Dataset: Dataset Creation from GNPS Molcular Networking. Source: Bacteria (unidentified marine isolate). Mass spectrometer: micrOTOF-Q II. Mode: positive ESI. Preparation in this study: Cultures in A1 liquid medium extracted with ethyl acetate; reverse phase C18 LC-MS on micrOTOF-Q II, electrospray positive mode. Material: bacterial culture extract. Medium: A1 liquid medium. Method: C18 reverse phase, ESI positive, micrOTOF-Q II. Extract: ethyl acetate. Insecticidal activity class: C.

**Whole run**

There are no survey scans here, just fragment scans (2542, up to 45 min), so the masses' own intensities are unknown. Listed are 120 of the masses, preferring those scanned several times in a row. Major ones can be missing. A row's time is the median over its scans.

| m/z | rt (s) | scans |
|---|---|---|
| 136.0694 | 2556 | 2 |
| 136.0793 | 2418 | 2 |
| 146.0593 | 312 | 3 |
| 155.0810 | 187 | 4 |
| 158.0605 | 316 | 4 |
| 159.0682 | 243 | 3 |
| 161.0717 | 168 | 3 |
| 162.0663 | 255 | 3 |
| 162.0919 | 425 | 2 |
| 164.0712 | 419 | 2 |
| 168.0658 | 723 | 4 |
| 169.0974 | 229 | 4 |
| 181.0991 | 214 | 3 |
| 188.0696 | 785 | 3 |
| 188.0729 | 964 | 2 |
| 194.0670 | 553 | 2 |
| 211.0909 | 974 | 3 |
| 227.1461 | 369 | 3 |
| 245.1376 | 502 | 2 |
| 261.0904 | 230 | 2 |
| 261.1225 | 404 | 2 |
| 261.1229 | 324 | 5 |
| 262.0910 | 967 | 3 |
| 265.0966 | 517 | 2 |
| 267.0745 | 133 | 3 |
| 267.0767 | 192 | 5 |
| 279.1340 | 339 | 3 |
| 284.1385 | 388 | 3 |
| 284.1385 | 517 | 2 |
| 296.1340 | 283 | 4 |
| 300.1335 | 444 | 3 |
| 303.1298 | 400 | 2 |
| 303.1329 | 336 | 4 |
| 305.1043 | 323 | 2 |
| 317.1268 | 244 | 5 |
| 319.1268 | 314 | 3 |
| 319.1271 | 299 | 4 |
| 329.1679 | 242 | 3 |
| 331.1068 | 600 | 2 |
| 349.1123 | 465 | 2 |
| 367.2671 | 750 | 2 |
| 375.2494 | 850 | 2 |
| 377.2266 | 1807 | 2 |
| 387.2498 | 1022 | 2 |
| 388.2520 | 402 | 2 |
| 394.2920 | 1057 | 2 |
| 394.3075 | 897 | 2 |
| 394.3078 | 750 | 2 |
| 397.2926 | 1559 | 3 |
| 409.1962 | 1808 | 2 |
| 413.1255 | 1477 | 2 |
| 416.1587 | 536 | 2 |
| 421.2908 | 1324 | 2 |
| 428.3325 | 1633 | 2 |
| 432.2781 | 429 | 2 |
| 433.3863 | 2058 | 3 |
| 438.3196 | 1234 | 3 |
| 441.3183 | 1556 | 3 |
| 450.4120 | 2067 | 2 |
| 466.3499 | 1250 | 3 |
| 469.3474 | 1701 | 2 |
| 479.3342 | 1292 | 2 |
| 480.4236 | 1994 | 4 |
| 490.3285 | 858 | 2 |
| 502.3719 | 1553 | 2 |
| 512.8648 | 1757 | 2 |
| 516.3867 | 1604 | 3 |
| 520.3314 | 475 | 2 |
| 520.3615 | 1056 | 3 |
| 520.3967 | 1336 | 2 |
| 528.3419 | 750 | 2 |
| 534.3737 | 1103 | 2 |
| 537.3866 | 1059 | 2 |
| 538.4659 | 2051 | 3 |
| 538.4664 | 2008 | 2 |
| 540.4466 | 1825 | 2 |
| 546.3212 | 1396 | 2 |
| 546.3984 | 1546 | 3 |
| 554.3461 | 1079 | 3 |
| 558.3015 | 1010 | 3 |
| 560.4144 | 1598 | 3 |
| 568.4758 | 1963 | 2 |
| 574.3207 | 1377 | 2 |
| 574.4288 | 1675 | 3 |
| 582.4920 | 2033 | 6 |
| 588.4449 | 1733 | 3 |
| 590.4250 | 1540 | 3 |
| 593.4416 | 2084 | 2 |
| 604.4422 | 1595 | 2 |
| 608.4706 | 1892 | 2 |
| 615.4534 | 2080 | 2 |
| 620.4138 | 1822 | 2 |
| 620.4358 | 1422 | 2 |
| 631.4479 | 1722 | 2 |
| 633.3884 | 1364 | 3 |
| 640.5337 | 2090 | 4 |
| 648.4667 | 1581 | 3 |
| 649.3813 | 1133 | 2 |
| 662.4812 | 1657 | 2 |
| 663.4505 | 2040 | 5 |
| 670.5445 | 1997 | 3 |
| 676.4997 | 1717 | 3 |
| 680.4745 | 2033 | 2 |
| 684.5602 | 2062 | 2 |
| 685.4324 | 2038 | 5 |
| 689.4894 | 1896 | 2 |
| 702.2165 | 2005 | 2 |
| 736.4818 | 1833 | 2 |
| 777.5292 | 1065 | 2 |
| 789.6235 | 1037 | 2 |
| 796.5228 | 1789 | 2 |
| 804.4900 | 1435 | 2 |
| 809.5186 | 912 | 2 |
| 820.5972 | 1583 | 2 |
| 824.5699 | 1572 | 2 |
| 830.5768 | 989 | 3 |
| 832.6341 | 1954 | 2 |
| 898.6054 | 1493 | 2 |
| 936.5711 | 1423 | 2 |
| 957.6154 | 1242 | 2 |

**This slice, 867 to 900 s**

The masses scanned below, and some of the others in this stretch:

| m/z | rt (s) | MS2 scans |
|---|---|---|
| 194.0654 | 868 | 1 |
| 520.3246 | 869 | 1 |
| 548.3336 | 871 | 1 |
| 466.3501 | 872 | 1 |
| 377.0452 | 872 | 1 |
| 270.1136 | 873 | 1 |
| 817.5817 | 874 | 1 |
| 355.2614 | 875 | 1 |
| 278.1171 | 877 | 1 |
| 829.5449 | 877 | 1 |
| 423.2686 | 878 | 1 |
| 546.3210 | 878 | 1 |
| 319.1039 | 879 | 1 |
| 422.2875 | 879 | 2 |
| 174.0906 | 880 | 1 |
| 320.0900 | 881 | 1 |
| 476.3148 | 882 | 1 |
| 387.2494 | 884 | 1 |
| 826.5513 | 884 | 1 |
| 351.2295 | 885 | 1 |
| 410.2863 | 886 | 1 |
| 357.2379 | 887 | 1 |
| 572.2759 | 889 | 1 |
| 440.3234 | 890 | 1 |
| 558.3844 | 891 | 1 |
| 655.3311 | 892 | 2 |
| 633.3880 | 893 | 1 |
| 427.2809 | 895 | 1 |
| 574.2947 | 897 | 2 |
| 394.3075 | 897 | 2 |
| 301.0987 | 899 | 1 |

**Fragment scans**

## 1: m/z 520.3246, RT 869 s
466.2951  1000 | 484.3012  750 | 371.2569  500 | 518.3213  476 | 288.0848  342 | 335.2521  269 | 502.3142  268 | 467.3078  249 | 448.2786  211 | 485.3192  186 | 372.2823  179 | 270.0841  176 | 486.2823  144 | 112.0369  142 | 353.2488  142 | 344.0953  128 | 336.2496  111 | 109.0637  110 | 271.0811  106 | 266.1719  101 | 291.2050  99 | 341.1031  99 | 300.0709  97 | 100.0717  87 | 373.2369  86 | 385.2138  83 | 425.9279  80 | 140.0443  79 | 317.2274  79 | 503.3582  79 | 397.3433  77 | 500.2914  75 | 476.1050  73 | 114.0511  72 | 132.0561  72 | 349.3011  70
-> Neutral losses: H2O to 502.3142, 2 H2O to 484.3012.

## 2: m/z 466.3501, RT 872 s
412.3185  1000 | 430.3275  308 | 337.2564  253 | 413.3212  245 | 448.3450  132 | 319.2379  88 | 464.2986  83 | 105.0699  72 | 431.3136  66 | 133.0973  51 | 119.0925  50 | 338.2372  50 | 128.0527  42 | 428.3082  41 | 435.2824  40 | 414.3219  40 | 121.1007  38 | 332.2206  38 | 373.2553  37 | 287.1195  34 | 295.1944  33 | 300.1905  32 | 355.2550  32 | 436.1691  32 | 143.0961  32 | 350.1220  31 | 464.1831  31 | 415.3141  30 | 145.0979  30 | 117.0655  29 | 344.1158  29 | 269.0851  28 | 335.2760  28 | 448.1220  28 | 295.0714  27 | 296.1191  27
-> C27H48NO5+; most likely C27H47NO5 as [M+H]+. No structure assigned. Confidence 0.82. Likely class: Steroids and steroid derivatives.
Peaks:
- 448.3450 C27H46NO4+
- 431.3136 C27H43O4+
- 430.3275 C27H44NO3+
- 412.3185 C27H42NO2+
- 319.2379 C24H31+
- 105.0699 C8H9+
Candidates for C27H47NO5 [M+H]+, with the chance of each:
- CC(CCC(=O)NCCCO)C1CCC2C3C(O)CC4CC(O)CCC4(C)C3CC(O)C12C: 0.29
- COCCNC(=O)CCC(C)C1CCC2C3C(O)CC4CC(O)CCC4(C)C3CC(O)C12C: 0.09
- none of these: 0.62

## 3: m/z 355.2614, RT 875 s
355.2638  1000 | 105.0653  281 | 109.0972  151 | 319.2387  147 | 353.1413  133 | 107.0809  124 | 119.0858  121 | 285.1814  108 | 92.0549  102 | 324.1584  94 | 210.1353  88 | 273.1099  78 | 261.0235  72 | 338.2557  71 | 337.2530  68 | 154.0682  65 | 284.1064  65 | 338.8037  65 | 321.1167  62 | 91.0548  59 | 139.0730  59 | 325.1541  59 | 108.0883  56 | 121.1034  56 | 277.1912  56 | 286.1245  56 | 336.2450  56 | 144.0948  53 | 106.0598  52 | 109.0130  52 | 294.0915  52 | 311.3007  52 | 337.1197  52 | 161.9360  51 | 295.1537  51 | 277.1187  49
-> Best ion formula, uncertain: C24H35O2+.

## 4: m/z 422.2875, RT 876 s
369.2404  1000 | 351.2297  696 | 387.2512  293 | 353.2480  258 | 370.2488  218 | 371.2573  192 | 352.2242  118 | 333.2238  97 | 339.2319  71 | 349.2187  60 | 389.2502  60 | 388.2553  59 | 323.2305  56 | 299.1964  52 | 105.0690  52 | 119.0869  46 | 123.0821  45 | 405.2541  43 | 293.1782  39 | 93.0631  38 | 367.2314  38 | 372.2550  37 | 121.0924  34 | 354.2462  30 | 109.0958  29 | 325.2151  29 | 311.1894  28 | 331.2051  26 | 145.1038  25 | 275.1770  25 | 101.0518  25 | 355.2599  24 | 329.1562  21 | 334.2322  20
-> C24H40NO5+; most likely C24H36O5 as [M+NH4]+. No structure assigned. Confidence 0.83. Likely class: Steroids and steroid derivatives. A better scan would help confirm this.
Peaks:
- 387.2512 C24H35O4+
- 369.2404 C24H33O3+
- 352.2242 C23H30NO2+
- 351.2297 C24H31O2+
- 339.2319 C23H31O2+
- 105.0690 C8H9+
Candidates for C24H36O5 [M+NH4]+, with the chance of each:
- 3a-7,12-diketo-cholanic-acid, CC(CCC(=O)O)C1CCC2C3C(=O)CC4CC(O)CCC4(C)C3CC(=O)C12C: 0.12
- 3alpha,12alpha-Dihydroxy-6-oxo-5beta-chol-7-en-24-oic Acid, CC(CCC(=O)O)C1CCC2C3=CC(=O)C4CC(O)CCC4(C)C3CC(O)C21C: 0.05
- 6,7-diketolithocholic acid, CC(CCC(=O)O)C1CCC2C3C(=O)C(=O)C4CC(O)CCC4(C)C3CCC12C: 0.04
- none of these: 0.79

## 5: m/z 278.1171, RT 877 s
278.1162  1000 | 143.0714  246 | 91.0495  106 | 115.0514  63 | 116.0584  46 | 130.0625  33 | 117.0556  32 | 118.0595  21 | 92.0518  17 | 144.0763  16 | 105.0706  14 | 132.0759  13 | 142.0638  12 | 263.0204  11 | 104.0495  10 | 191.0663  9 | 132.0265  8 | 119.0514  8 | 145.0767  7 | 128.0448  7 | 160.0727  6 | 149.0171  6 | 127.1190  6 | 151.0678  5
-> Ranked ion formulas (unconfirmed): C10H20N3O4S+ 0.13.

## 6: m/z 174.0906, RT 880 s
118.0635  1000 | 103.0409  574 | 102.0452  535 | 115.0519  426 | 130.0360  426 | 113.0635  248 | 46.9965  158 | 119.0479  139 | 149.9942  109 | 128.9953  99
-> Best ion formula, uncertain: C11H12NO+. Confidence 0.52.
Peaks:
- 119.0479 C8H7O+
- 118.0635 C8H8N+
- 115.0519 C9H7+
Candidates for C11H11NO [M+H]+, with the chance of each:
- 1-indol-1-ylpropan-1-one, CCC(=O)n1ccc2ccccc21: 0.13
- none of these: 0.87

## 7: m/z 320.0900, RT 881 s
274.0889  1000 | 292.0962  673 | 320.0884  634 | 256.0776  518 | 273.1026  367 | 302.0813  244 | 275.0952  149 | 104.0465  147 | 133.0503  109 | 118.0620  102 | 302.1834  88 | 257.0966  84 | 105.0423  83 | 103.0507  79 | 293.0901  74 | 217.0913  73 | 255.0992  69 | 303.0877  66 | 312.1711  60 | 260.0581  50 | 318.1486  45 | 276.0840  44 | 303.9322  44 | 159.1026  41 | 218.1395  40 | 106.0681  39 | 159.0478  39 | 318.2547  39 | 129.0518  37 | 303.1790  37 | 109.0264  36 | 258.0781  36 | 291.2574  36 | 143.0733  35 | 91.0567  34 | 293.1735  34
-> Ranked ion formulas (unconfirmed): C16H15FNO5+ 0.17.

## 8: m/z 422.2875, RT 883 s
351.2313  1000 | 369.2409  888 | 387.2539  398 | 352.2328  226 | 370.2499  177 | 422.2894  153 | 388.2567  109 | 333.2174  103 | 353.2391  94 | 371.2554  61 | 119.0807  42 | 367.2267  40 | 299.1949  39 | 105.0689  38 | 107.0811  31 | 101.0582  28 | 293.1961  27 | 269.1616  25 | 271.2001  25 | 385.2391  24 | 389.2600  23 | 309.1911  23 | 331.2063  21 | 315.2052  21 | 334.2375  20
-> C24H40NO5+; most likely C24H36O5 as [M+NH4]+. No structure assigned. Confidence 0.95. Likely class: Steroids and steroid derivatives.
Peaks:
- 422.2894 precursor
- 387.2539 C24H35O4+
- 369.2409 C24H33O3+
- 351.2313 C24H31O2+
- 333.2174 C24H29O+
Candidates for C24H36O5 [M+NH4]+, with the chance of each:
- 3a-7,12-diketo-cholanic-acid, CC(CCC(=O)O)C1CCC2C3C(=O)CC4CC(O)CCC4(C)C3CC(=O)C12C: 0.15
- 3alpha,12alpha-Dihydroxy-6-oxo-5beta-chol-7-en-24-oic Acid, CC(CCC(=O)O)C1CCC2C3=CC(=O)C4CC(O)CCC4(C)C3CC(O)C21C: 0.06
- 6,7-diketolithocholic acid, CC(CCC(=O)O)C1CCC2C3C(=O)C(=O)C4CC(O)CCC4(C)C3CCC12C: 0.05
- none of these: 0.74

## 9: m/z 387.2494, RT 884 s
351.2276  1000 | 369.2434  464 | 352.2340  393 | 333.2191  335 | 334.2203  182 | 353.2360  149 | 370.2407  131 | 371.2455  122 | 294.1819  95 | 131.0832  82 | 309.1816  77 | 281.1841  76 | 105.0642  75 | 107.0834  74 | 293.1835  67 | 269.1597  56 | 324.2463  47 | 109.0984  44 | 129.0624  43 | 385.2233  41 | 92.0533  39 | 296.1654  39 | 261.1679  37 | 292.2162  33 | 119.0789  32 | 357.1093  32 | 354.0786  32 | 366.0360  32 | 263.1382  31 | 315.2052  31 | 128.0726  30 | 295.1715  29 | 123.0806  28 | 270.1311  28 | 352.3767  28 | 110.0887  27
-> Comes out with scan 4, and the two masses fit one molecule, C24H36O5, as [M+NH4]+ there and [M+H-H2O]+ here. So this ion is probably C24H35O4+.
Peaks:
- 369.2434 C24H33O3+
- 351.2276 C24H31O2+
- 333.2191 C24H29O+
- 309.1816 C21H25O2+
- 131.0832 C10H11+
- 107.0834 C8H11+

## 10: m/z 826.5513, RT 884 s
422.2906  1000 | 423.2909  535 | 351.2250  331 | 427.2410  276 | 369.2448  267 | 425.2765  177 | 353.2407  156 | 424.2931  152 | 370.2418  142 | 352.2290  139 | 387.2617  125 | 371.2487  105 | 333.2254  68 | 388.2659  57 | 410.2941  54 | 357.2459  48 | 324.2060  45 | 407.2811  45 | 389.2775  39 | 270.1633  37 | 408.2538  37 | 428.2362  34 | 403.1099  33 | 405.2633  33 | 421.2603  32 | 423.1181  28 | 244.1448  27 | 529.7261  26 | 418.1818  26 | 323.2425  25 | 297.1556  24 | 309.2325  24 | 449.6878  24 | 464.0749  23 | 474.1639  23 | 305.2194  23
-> C48H76NO10+; most likely C24H36O5 as [2M+NH4]+. No structure assigned. Confidence 0.81. Likely class: Steroids and steroid derivatives. Another ion of the same compound would help confirm this.
Peaks:
- 422.2906 C24H40NO5+
- 370.2418 C16H36NO8+
- 333.2254 C17H33O6+

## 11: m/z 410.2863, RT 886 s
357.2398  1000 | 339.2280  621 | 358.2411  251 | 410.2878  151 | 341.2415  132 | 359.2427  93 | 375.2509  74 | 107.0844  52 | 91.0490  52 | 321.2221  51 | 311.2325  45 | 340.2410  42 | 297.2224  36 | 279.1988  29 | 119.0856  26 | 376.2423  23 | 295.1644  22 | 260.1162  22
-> C23H40NO5+; most likely C23H36O5 as [M+NH4]+. No structure assigned. Confidence 0.70. Likely class: Steroids and steroid derivatives.
Peaks:
- 410.2878 precursor
- 375.2509 C23H35O4+
- 357.2398 C23H33O3+
- 339.2280 C23H31O2+
- 321.2221 C23H29O+
- 311.2325 C22H31O+
- 107.0844 C8H11+
Candidates for C23H36O5 [M+NH4]+, with the chance of each:
- CC(CC(=O)O)C1CCC2C3C(O)CC4CC(=O)CCC4(C)C3CC(O)C12C: 0.33
- CC12CCC(=O)CC1CC(O)C1C2CC(O)C2(C)C(CCCC(=O)O)CCC12: 0.07
- none of these: 0.60

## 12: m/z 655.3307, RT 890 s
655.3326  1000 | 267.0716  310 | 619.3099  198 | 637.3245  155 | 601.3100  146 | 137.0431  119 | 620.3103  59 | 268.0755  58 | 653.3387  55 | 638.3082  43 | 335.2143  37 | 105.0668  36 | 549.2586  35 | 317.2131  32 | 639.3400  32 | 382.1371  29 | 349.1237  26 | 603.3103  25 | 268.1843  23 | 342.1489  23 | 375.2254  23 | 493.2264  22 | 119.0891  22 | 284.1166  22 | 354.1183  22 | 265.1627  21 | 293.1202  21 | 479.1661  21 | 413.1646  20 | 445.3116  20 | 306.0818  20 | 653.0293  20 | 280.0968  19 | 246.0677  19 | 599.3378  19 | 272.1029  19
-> Neutral losses: 2 H2O to 619.3099. Ranked ion formulas (unconfirmed): C38H47N4O4S+ 0.10; C34H47N4O9+ 0.08.

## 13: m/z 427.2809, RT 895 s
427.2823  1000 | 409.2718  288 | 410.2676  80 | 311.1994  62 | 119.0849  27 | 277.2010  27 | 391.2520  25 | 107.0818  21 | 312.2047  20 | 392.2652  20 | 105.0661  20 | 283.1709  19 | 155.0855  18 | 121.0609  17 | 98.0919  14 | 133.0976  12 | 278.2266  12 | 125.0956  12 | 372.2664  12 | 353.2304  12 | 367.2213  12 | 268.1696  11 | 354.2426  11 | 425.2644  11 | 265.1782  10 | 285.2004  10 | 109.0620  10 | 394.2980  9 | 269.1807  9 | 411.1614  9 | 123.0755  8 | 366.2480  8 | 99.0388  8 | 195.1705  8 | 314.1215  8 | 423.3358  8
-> Best ion formula, uncertain: C25H40NaO4+. Confidence 0.59.
Peaks:
- 427.2823 precursor
- 409.2718 C25H38NaO3+
- 367.2213 C22H32NaO3+
- 311.1994 C19H28NaO2+
- 155.0855 C12H11+
- 125.0956 C8H13O+
- 121.0609 C6H10NaO+
- 119.0849 C9H11+

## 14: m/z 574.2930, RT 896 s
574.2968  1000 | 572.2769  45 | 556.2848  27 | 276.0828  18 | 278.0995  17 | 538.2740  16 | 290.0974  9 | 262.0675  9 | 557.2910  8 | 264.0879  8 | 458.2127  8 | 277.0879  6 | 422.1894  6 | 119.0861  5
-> Ranked ion formulas (unconfirmed): C31H45NO7P+ 0.70. Assuming C31H45NO7P+: fragment formulas: 556.2848 C31H43NO6P+, 290.0974 C22H12N+, 119.0861 C9H11+.

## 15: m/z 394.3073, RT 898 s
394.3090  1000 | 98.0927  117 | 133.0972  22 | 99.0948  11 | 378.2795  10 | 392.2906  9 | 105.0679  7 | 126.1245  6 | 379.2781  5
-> The ion is C27H40NO+. A better scan would help confirm this.

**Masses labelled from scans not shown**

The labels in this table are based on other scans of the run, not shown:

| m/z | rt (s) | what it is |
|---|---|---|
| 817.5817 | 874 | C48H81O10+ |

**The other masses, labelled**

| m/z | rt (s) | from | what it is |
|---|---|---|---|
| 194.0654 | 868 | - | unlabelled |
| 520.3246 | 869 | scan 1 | unlabelled |
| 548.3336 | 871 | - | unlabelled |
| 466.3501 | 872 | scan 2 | probably C27H47NO5 [M+H]+ |
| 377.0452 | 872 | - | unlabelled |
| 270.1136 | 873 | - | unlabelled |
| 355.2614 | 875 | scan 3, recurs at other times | tentatively C24H35O2+ (perhaps background, or a peak's tail) |
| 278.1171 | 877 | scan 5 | unlabelled |
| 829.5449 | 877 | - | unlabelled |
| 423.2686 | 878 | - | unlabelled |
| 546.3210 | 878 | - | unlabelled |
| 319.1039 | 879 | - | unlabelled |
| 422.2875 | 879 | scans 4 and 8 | probably C24H36O5 [M+NH4]+ |
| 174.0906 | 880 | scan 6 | tentatively C11H12NO+ |
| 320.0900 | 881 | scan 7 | unlabelled |
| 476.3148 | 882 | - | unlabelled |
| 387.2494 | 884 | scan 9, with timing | probably [M+H-H2O]+ of the molecule that gives 422.2875 (C24H36O5) |
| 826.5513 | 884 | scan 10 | probably C24H36O5 [2M+NH4]+ |
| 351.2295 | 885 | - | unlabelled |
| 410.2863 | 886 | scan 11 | probably C23H36O5 [M+NH4]+ |
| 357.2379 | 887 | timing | probably [M+H-2H2O]+ of the molecule that gives 410.2863 (C23H36O5) |
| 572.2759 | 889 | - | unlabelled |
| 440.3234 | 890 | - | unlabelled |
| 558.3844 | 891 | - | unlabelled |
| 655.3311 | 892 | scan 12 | unlabelled |
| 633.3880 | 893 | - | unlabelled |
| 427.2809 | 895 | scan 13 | tentatively C25H40NaO4+ |
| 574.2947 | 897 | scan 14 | unlabelled |
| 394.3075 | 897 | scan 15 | probably C27H40NO+ |
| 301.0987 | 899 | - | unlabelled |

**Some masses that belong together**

- At 879 s, 2 masses probably come from one molecule, C24H36O5: 422.2875 [M+NH4]+ and 387.2494 [M+H-H2O]+.
- At 886 s, 2 masses probably come from one molecule, C23H36O5: 410.2863 [M+NH4]+ and 357.2379 [M+H-2H2O]+.